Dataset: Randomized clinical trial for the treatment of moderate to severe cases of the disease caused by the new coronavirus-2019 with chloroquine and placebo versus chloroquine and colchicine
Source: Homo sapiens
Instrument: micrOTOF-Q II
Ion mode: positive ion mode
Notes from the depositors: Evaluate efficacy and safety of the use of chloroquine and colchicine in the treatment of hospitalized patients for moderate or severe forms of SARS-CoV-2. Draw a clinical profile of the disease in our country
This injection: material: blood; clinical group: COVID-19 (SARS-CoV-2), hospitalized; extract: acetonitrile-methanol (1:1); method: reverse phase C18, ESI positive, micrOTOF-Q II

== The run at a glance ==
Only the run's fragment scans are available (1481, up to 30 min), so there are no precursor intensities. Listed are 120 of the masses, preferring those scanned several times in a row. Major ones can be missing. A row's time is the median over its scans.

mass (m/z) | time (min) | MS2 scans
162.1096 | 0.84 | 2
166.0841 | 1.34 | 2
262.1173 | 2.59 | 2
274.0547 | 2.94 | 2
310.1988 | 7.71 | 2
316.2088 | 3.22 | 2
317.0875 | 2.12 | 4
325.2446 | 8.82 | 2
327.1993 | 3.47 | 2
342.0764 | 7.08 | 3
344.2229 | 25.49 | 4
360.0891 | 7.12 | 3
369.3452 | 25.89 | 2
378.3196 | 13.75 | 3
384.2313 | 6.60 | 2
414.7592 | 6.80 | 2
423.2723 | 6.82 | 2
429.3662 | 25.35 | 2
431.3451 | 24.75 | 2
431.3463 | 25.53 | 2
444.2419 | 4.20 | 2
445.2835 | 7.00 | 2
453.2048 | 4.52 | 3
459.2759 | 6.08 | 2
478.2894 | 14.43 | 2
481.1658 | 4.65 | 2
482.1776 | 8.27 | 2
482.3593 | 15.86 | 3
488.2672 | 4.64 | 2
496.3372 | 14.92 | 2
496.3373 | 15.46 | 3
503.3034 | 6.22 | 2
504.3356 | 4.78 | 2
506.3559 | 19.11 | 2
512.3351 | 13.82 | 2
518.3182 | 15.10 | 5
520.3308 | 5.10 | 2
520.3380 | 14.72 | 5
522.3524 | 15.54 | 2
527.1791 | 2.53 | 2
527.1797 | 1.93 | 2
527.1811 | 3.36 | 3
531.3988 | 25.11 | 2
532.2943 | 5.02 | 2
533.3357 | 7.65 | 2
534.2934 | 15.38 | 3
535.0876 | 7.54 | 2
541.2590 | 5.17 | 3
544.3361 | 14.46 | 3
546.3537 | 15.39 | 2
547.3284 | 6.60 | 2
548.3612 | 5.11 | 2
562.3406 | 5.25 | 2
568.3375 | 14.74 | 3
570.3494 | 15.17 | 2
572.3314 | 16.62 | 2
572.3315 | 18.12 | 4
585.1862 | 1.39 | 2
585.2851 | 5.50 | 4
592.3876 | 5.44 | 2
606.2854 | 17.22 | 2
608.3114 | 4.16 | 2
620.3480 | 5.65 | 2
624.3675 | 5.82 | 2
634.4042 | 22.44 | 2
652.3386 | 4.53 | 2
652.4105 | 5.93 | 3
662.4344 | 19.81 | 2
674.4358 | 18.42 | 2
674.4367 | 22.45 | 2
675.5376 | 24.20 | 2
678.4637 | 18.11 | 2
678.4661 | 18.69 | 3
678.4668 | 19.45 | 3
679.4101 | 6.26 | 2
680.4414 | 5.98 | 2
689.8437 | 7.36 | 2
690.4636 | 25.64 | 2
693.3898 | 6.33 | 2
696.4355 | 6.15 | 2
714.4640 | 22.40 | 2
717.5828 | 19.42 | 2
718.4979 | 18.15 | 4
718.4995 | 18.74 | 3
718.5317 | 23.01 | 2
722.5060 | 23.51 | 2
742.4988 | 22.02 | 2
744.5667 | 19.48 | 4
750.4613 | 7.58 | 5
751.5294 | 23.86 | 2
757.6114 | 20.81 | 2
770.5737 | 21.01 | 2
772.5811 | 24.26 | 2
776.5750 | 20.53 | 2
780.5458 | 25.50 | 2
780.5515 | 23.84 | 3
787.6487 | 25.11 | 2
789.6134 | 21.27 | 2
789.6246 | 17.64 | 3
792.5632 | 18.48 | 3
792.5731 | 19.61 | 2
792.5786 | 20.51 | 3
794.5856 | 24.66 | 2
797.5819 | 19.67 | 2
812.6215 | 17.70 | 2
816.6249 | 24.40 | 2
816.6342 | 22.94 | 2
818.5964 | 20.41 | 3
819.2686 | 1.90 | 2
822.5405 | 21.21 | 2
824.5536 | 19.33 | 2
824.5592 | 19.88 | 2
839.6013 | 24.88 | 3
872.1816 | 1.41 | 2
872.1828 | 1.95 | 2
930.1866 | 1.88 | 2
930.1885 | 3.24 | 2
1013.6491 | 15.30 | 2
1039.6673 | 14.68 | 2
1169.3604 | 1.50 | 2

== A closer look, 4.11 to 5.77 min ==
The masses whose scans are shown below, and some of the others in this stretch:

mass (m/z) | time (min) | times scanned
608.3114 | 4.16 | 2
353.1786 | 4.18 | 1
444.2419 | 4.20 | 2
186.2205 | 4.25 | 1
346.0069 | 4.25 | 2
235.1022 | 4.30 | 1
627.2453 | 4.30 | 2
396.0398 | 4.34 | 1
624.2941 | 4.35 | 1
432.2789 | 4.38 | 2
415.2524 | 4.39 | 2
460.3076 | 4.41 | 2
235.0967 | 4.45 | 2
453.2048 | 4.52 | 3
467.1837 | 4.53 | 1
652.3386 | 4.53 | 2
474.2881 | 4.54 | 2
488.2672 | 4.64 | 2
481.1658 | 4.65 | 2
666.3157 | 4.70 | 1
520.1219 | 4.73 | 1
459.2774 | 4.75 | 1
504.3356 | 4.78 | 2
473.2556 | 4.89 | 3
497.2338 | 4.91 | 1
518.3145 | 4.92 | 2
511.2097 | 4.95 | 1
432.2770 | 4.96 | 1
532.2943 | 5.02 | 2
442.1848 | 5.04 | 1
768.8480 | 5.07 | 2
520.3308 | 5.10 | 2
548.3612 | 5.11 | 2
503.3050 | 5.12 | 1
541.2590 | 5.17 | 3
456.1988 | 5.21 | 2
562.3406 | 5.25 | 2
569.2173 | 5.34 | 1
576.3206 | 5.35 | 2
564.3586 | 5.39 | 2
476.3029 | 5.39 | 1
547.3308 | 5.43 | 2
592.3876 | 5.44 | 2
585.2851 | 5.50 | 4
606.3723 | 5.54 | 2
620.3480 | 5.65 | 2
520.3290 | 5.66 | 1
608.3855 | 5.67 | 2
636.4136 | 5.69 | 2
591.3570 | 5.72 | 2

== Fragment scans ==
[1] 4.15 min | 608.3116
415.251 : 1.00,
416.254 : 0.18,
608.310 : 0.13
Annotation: Likely formula C24H46O16 ([M+NH4]+, ion C24H50NO16+).
Possible structures for C24H46O16 [M+NH4]+ (probability):
- O=C(O)C1OC(OCCOCCOCCOCCOCCOCCOCCOCCOCCO)C(O)C(O)C1O (in silico): 19%
- none of these: 81%
Peak formulas, by exact mass:
- 415.251: C18H39O10+
- 608.310: precursor

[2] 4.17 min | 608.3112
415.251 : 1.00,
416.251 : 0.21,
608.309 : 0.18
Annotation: Composition C24H50NO16+; not identified further.
Peak formulas, by exact mass:
- 415.251: C18H39O10+
- 416.251: C17H38NO10+
- 608.309: precursor

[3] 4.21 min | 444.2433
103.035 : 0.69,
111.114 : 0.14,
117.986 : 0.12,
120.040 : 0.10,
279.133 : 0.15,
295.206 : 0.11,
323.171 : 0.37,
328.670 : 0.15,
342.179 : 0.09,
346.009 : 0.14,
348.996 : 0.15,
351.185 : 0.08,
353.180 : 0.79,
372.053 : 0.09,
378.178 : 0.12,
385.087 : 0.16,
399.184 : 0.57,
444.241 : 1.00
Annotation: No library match. Formula: undetermined. Neutral losses: C2H7N to 399.184, C3H9NO2 to 353.180.

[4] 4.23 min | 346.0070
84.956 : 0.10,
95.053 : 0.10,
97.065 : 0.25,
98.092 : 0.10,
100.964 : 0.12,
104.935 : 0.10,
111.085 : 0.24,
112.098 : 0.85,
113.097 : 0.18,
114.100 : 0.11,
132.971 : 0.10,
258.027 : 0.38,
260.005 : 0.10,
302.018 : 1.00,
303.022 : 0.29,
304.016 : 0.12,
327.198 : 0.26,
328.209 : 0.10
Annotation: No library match. Formula: undetermined. Neutral losses: CO2 to 302.018, C3H2O3 to 260.005.

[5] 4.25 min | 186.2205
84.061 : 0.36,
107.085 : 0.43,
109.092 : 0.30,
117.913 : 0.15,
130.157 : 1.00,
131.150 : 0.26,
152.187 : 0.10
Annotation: Tentative composition C12H28N+. Some main peaks are unassigned, so the spectrum may be mixed.

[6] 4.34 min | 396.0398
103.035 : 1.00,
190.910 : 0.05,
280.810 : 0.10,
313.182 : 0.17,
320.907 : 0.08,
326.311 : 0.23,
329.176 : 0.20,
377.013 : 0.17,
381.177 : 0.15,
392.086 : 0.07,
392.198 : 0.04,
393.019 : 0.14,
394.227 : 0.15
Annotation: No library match. Formula candidates: C20H9F3N3OS+ 0.19.

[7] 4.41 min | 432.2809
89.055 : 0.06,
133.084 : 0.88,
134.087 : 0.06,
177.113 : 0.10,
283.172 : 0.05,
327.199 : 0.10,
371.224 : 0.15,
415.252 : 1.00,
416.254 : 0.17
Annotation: Likely Nonaethylene glycol, OCCOCCOCCOCCOCCOCCOCCOCCOCCO (C18H38O10, [M+NH4]+).
Possible structures for C18H38O10 [M+NH4]+ (probability):
- Nonaethylene glycol, OCCOCCOCCOCCOCCOCCOCCOCCOCCO: 86%
- none of these: 14%
Peak formulas, by exact mass:
- 133.084: C6H13O3+ (*CCOCCOCCO)
- 177.113: C8H17O4+ (*CCOCCOCCOCCO)
- 283.172: C12H27O7+ (*OCCOCCOCCOCCOCCOCCO)
- 327.199: C14H31O8+ (*OCCOCCOCCOCCOCCOCCOCCO)
- 371.224: C16H35O9+ (*OCCOCCOCCOCCOCCOCCOCCOCCO)
- 415.252: C18H39O10+ (loss of NH3)

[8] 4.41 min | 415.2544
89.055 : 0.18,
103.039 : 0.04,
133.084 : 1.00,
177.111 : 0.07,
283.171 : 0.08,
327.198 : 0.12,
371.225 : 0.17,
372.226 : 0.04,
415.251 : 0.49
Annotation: Comes out with scan 7, and together they fit one molecule, C18H38O10, as [M+NH4]+ there and [M+H]+ here. Likely Nonaethylene glycol, OCCOCCOCCOCCOCCOCCOCCOCCOCCO (C18H38O10, [M+H]+). Class: Organooxygen compounds.
Possible structures for C18H38O10 [M+H]+ (probability):
- Nonaethylene glycol, OCCOCCOCCOCCOCCOCCOCCOCCOCCO: 82%
- none of these: 18%
Peak formulas, by exact mass:
- 103.039: C4H7O3+
- 133.084: C6H13O3+ (*CCOCCOCCO)
- 177.111: C8H17O4+ (*CCOCCOCCOCCO)
- 327.198: C14H31O8+ (*OCCOCCOCCOCCOCCOCCOCCO)
- 371.225: C16H35O9+ (loss of C2H4O)
- 415.251: precursor

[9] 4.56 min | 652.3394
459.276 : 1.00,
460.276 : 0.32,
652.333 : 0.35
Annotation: Tentative composition C26H54NO17+.
Possible structures for C26H50O17 [M+NH4]+ (probability):
- O=C(O)C1OC(OCCOCCOCCOCCOCCOCCOCCOCCOCCOCCO)C(O)C(O)C1O (in silico): 20%
- none of these: 80%
Peak formulas, by exact mass:
- 459.276: C20H43O11+
- 652.333: precursor

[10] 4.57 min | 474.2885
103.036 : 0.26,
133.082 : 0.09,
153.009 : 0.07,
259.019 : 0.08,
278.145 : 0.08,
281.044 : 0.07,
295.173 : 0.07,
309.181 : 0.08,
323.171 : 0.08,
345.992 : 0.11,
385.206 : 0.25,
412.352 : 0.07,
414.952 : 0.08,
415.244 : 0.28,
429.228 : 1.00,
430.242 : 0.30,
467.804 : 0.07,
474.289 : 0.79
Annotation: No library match. Formula: undetermined. Neutral losses: C2H7N to 429.228.

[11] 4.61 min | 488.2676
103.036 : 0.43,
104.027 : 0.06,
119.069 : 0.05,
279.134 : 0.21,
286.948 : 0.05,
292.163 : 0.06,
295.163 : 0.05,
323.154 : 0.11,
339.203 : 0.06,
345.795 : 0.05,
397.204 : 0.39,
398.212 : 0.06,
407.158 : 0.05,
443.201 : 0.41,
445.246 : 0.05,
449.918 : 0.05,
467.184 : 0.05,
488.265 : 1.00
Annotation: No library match. Formula: undetermined. Neutral losses: C3H9NO2 to 397.204. Low-mass fragments fit 119.069 C5H11O3+.

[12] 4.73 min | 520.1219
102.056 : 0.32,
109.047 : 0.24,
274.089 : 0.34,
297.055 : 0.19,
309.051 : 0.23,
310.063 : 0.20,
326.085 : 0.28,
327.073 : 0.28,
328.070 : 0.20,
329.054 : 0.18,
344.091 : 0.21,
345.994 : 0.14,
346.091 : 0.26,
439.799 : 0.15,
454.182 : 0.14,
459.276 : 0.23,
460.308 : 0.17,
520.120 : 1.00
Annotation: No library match. Formula candidates: C27H22NO10+ 0.26. Neutral losses: C6H8O6 to 344.091. Low-mass fragments fit 102.056 C4H8NO2+.

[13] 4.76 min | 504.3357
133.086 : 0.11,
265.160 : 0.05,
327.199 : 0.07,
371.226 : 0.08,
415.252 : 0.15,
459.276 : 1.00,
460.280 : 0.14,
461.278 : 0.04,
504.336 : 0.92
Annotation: Tentative composition C22H50NO11+. The call may need more than this one scan.
Possible structures for C22H46O11 [M+NH4]+ (probability):
- CCOCCOCCOCCOCCOCCOCCOCCOCCOCCOCCO: 6%
- OCCOCCOCCOCCOCCCCOCCOCCOCCOCCOCCO: 4%
- none of these: 90%
Peak formulas, by exact mass:
- 133.086: C6H13O3+
- 265.160: C19H21O+
- 327.199: C14H31O8+
- 371.226: C16H35O9+
- 415.252: C18H39O10+ (loss of C4H11NO)
- 459.276: C20H43O11+ (loss of C2H7N)
- 504.336: precursor

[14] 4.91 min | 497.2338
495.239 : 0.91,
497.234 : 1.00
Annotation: Tentative composition C20H42KO11+. This ion alone may not settle the call.

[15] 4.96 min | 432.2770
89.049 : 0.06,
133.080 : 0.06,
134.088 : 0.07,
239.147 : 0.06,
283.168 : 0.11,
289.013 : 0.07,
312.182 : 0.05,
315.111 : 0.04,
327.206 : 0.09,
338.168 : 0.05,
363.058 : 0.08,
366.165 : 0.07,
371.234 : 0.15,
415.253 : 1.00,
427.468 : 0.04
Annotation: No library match. Formula: undetermined. Neutral losses: NH3 to 415.253.

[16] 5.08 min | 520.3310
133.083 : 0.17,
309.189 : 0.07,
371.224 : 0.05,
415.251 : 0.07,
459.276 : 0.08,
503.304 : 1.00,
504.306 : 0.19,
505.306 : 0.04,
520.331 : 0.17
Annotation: Likely undecaethylene glycol, OCCOCCOCCOCCOCCOCCOCCOCCOCCOCCOCCO (C22H46O12, [M+NH4]+). Class: Organooxygen compounds.
Possible structures for C22H46O12 [M+NH4]+ (probability):
- undecaethylene glycol, OCCOCCOCCOCCOCCOCCOCCOCCOCCOCCOCCO: 84%
- none of these: 16%
Peak formulas, by exact mass:
- 371.224: C16H35O9+ (*OCCOCCOCCOCCOCCOCCOCCOCCO)
- 415.251: C18H39O10+ (*OCCOCCOCCOCCOCCOCCOCCOCCOCCO)
- 459.276: C20H43O11+ (*OCCOCCOCCOCCOCCOCCOCCOCCOCCOCCO)
- 503.304: C22H47O12+ (loss of NH3)
- 520.331: precursor

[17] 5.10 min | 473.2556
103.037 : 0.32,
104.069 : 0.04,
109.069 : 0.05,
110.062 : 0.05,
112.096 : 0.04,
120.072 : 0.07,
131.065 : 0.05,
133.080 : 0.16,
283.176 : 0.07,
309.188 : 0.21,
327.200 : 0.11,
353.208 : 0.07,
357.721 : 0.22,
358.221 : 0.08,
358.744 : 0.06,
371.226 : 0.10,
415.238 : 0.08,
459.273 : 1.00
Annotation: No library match. Formula: undetermined. Neutral losses: C6H10O4 to 327.200. Low-mass fragments fit 103.037 C4H7O3+.

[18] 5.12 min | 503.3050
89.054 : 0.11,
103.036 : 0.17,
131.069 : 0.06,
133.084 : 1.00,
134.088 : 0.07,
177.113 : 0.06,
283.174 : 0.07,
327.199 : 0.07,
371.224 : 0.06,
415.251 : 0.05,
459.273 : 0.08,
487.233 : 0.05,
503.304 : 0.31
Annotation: Appears at about the same time as scan 16, and the two masses fit one molecule, C22H46O12, as [M+NH4]+ there and [M+H]+ here. Likely undecaethylene glycol, OCCOCCOCCOCCOCCOCCOCCOCCOCCOCCOCCO (C22H46O12, [M+H]+). Class: Organooxygen compounds.
Possible structures for C22H46O12 [M+H]+ (probability):
- undecaethylene glycol, OCCOCCOCCOCCOCCOCCOCCOCCOCCOCCOCCO: 84%
- CCOC(O)COCCOCCOCCOCCOCCOCCOCCOCCOCCO: 3%
- none of these: 13%
Peak formulas, by exact mass:
- 131.069: C6H11O3+
- 133.084: C6H13O3+ (*CCOCCOCCO)
- 177.113: C8H17O4+ (*CCOCCOCCOCCO)
- 283.174: C12H27O7+ (*OCCOCCOCCOCCOCCOCCO)
- 327.199: C14H31O8+ (*OCCOCCOCCOCCOCCOCCOCCO)
- 371.224: C16H35O9+ (*OCCOCCOCCOCCOCCOCCOCCOCCO)
- 415.251: C18H39O10+ (*OCCOCCOCCOCCOCCOCCOCCOCCOCCO)
- 503.304: precursor

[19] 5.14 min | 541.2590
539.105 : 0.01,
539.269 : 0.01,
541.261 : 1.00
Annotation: Elutes with scan 16, and together they fit one molecule, C22H46O12, as [M+NH4]+ there and [M+K]+ here. That would make the ion C22H46KO12+.

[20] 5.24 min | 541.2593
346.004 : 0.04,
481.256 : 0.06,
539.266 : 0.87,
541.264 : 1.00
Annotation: Appears at about the same time as scan 16, and the two masses fit one molecule, C22H46O12, as [M+NH4]+ there and [M+K]+ here. That would make the ion C22H46KO12+.

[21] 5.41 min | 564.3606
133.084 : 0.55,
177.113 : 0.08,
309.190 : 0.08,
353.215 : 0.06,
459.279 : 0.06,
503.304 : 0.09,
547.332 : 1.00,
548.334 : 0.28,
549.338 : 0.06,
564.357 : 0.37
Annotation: Likely dodecaethylene glycol, OCCOCCOCCOCCOCCOCCOCCOCCOCCOCCOCCOCCO (C24H50O13, [M+NH4]+). Class: Organooxygen compounds.
Possible structures for C24H50O13 [M+NH4]+ (probability):
- dodecaethylene glycol, OCCOCCOCCOCCOCCOCCOCCOCCOCCOCCOCCOCCO: 81%
- none of these: 19%
Peak formulas, by exact mass:
- 133.084: C6H13O3+ (*CCOCCOCCO)
- 177.113: C8H17O4+ (*CCOCCOCCOCCO)
- 309.190: C14H29O7+ (*CCOCCOCCOCCOCCOCCOCCO)
- 459.279: C20H43O11+ (*OCCOCCOCCOCCOCCOCCOCCOCCOCCOCCO)
- 503.304: C22H47O12+ (*OCCOCCOCCOCCOCCOCCOCCOCCOCCOCCOCCO)
- 547.332: C24H51O13+ (loss of NH3)
- 564.357: precursor

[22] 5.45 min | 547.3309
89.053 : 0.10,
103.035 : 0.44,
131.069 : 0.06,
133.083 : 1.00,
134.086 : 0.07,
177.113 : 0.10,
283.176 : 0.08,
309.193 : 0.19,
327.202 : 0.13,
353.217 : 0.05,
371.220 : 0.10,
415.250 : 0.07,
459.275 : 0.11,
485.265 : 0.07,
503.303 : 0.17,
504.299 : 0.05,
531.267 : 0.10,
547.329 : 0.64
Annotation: Appears at about the same time as scan 21, and the two masses fit one molecule, C24H50O13, as [M+NH4]+ there and [M+H]+ here. The ion is then C24H51O13+.

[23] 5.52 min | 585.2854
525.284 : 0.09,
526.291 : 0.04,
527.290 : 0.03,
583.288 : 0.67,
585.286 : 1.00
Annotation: Composition C24H50KO13+; not identified further. This ion alone may not settle the call.

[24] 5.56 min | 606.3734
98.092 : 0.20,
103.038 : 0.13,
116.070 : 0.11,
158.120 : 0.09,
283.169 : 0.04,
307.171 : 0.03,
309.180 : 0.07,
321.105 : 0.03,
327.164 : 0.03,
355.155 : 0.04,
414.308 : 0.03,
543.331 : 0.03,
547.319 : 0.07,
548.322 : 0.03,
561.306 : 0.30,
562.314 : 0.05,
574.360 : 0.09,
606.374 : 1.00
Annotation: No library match. Formula: undetermined. Low-mass fragments fit 116.070 C5H10NO2+, 103.038 C4H7O3+.

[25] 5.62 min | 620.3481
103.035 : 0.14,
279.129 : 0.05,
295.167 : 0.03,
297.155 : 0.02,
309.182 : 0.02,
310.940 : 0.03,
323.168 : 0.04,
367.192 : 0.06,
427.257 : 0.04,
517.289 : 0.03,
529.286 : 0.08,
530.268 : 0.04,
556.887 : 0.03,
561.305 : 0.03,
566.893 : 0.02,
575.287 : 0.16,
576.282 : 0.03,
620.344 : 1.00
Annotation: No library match. Formula: undetermined. Neutral losses: C2H7N to 575.287, C3H9NO2 to 529.286.

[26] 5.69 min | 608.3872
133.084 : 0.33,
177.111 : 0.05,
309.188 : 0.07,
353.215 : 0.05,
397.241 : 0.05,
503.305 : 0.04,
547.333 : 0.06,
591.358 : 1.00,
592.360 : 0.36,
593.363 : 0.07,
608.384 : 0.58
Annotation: Likely HO-PEG13-OH, OCCOCCOCCOCCOCCOCCOCCOCCOCCOCCOCCOCCOCCO (C26H54O14, [M+NH4]+).
Possible structures for C26H54O14 [M+NH4]+ (probability):
- HO-PEG13-OH, OCCOCCOCCOCCOCCOCCOCCOCCOCCOCCOCCOCCOCCO: 75%
- none of these: 25%
Peak formulas, by exact mass:
- 133.084: C6H13O3+ (*CCOCCOCCO)
- 177.111: C8H17O4+ (*CCOCCOCCOCCO)
- 309.188: C14H29O7+ (*CCOCCOCCOCCOCCOCCOCCO)
- 503.305: C22H47O12+ (*OCCOCCOCCOCCOCCOCCOCCOCCOCCOCCOCCO)
- 547.333: C24H51O13+ (*OCCOCCOCCOCCOCCOCCOCCOCCOCCOCCOCCOCCO)
- 591.358: C26H55O14+ (loss of NH3)
- 608.384: precursor

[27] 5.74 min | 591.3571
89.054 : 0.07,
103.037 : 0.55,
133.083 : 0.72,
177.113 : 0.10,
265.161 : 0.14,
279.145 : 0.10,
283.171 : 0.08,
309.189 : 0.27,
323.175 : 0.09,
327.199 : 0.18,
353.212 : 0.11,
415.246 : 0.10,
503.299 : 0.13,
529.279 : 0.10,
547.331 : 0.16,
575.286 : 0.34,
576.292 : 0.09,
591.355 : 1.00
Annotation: Appears at about the same time as scan 26, and the two masses fit one molecule, C26H54O14, as [M+NH4]+ there and [M+H]+ here. So this ion is probably C26H55O14+.

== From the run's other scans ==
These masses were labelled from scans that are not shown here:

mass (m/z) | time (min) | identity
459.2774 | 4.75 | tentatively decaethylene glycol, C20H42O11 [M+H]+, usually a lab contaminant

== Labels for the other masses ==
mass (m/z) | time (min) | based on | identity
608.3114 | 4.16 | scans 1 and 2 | probably C24H46O16 [M+NH4]+
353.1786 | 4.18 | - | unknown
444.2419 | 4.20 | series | likely an ethoxylated polymer, in a series 44.026 Da apart in neutral mass
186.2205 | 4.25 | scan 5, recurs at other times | tentatively C12H28N+ (the spectrum may be mixed) (perhaps background, or a peak's tail)
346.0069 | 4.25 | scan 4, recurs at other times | unknown (perhaps background, or a peak's tail)
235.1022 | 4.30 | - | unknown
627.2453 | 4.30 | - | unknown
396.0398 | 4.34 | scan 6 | unknown
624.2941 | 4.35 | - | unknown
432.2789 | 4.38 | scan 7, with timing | probably [M+NH4]+ of the molecule that gives 415.2524 (likely Nonaethylene glycol), usually a lab contaminant
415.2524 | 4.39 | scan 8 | likely Nonaethylene glycol, C18H38O10 [M+H]+, usually a lab contaminant
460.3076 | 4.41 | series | likely an ethoxylated polymer, in a series 44.026 Da apart in neutral mass
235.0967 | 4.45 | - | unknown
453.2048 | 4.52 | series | likely an ethoxylated polymer, in a series 44.026 Da apart in neutral mass
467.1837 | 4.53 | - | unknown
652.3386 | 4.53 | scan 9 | tentatively C26H54NO17+
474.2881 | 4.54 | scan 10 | unknown
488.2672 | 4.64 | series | likely an ethoxylated polymer, in a series 44.026 Da apart in neutral mass
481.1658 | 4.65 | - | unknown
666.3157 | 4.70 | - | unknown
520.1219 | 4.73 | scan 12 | unknown
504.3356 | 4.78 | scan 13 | tentatively C22H50NO11+, in a PEG-type series, so probably a contaminant
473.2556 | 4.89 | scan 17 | unknown
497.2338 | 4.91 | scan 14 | tentatively C20H42KO11+, in a PEG-type series, so probably a contaminant
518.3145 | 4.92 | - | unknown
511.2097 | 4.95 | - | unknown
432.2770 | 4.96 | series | likely an ethoxylated polymer, in a series 44.026 Da apart in neutral mass
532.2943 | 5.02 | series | likely an ethoxylated polymer, in a series 44.026 Da apart in neutral mass
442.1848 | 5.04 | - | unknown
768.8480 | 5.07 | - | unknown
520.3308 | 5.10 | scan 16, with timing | probably [M+NH4]+ of the molecule that gives 503.3050 (likely undecaethylene glycol), usually a lab contaminant
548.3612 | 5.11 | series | likely an ethoxylated polymer, in a series 44.026 Da apart in neutral mass
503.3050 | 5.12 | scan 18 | likely undecaethylene glycol, C22H46O12 [M+H]+, usually a lab contaminant
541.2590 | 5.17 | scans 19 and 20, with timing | probably [M+K]+ of the molecule that gives 503.3050 (likely undecaethylene glycol), usually a lab contaminant
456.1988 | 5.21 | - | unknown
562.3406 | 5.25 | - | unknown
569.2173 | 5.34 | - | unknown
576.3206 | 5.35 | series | likely an ethoxylated polymer, in a series 44.026 Da apart in neutral mass
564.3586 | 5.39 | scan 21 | likely dodecaethylene glycol, C24H50O13 [M+NH4]+, usually a lab contaminant
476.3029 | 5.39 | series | likely an ethoxylated polymer, in a series 44.026 Da apart in neutral mass
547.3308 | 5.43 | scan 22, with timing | probably [M+H]+ of the molecule that gives 564.3586 (likely dodecaethylene glycol), usually a lab contaminant
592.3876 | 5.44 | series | likely an ethoxylated polymer, in a series 44.026 Da apart in neutral mass
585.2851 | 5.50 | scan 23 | probably C24H50KO13+, in a PEG-type series, so probably a contaminant
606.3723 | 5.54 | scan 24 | unknown
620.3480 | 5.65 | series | likely an ethoxylated polymer, in a series 44.026 Da apart in neutral mass
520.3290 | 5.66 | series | likely an ethoxylated polymer, in a series 44.026 Da apart in neutral mass
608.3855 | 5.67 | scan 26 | likely HO-PEG13-OH, C26H54O14 [M+NH4]+, usually a lab contaminant
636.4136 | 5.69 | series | likely an ethoxylated polymer, in a series 44.026 Da apart in neutral mass
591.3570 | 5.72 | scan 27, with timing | probably [M+H]+ of the molecule that gives 608.3855 (likely HO-PEG13-OH), usually a lab contaminant

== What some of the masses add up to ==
- At 4.39 min, 2 masses probably come from one molecule, likely Nonaethylene glycol (C18H38O10), usually a lab contaminant: 415.2524 [M+H]+ and 432.2789 [M+NH4]+.
- At 5.12 min, 3 masses probably come from one molecule, likely undecaethylene glycol (C22H46O12), usually a lab contaminant: 503.3050 [M+H]+, 520.3308 [M+NH4]+ and 541.2590 [M+K]+.
- At 5.39 min, 2 masses probably come from one molecule, likely dodecaethylene glycol (C24H50O13), usually a lab contaminant: 564.3586 [M+NH4]+ and 547.3308 [M+H]+.
- At 5.67 min, 2 masses probably come from one molecule, likely HO-PEG13-OH (C26H54O14), usually a lab contaminant: 608.3855 [M+NH4]+ and 591.3570 [M+H]+.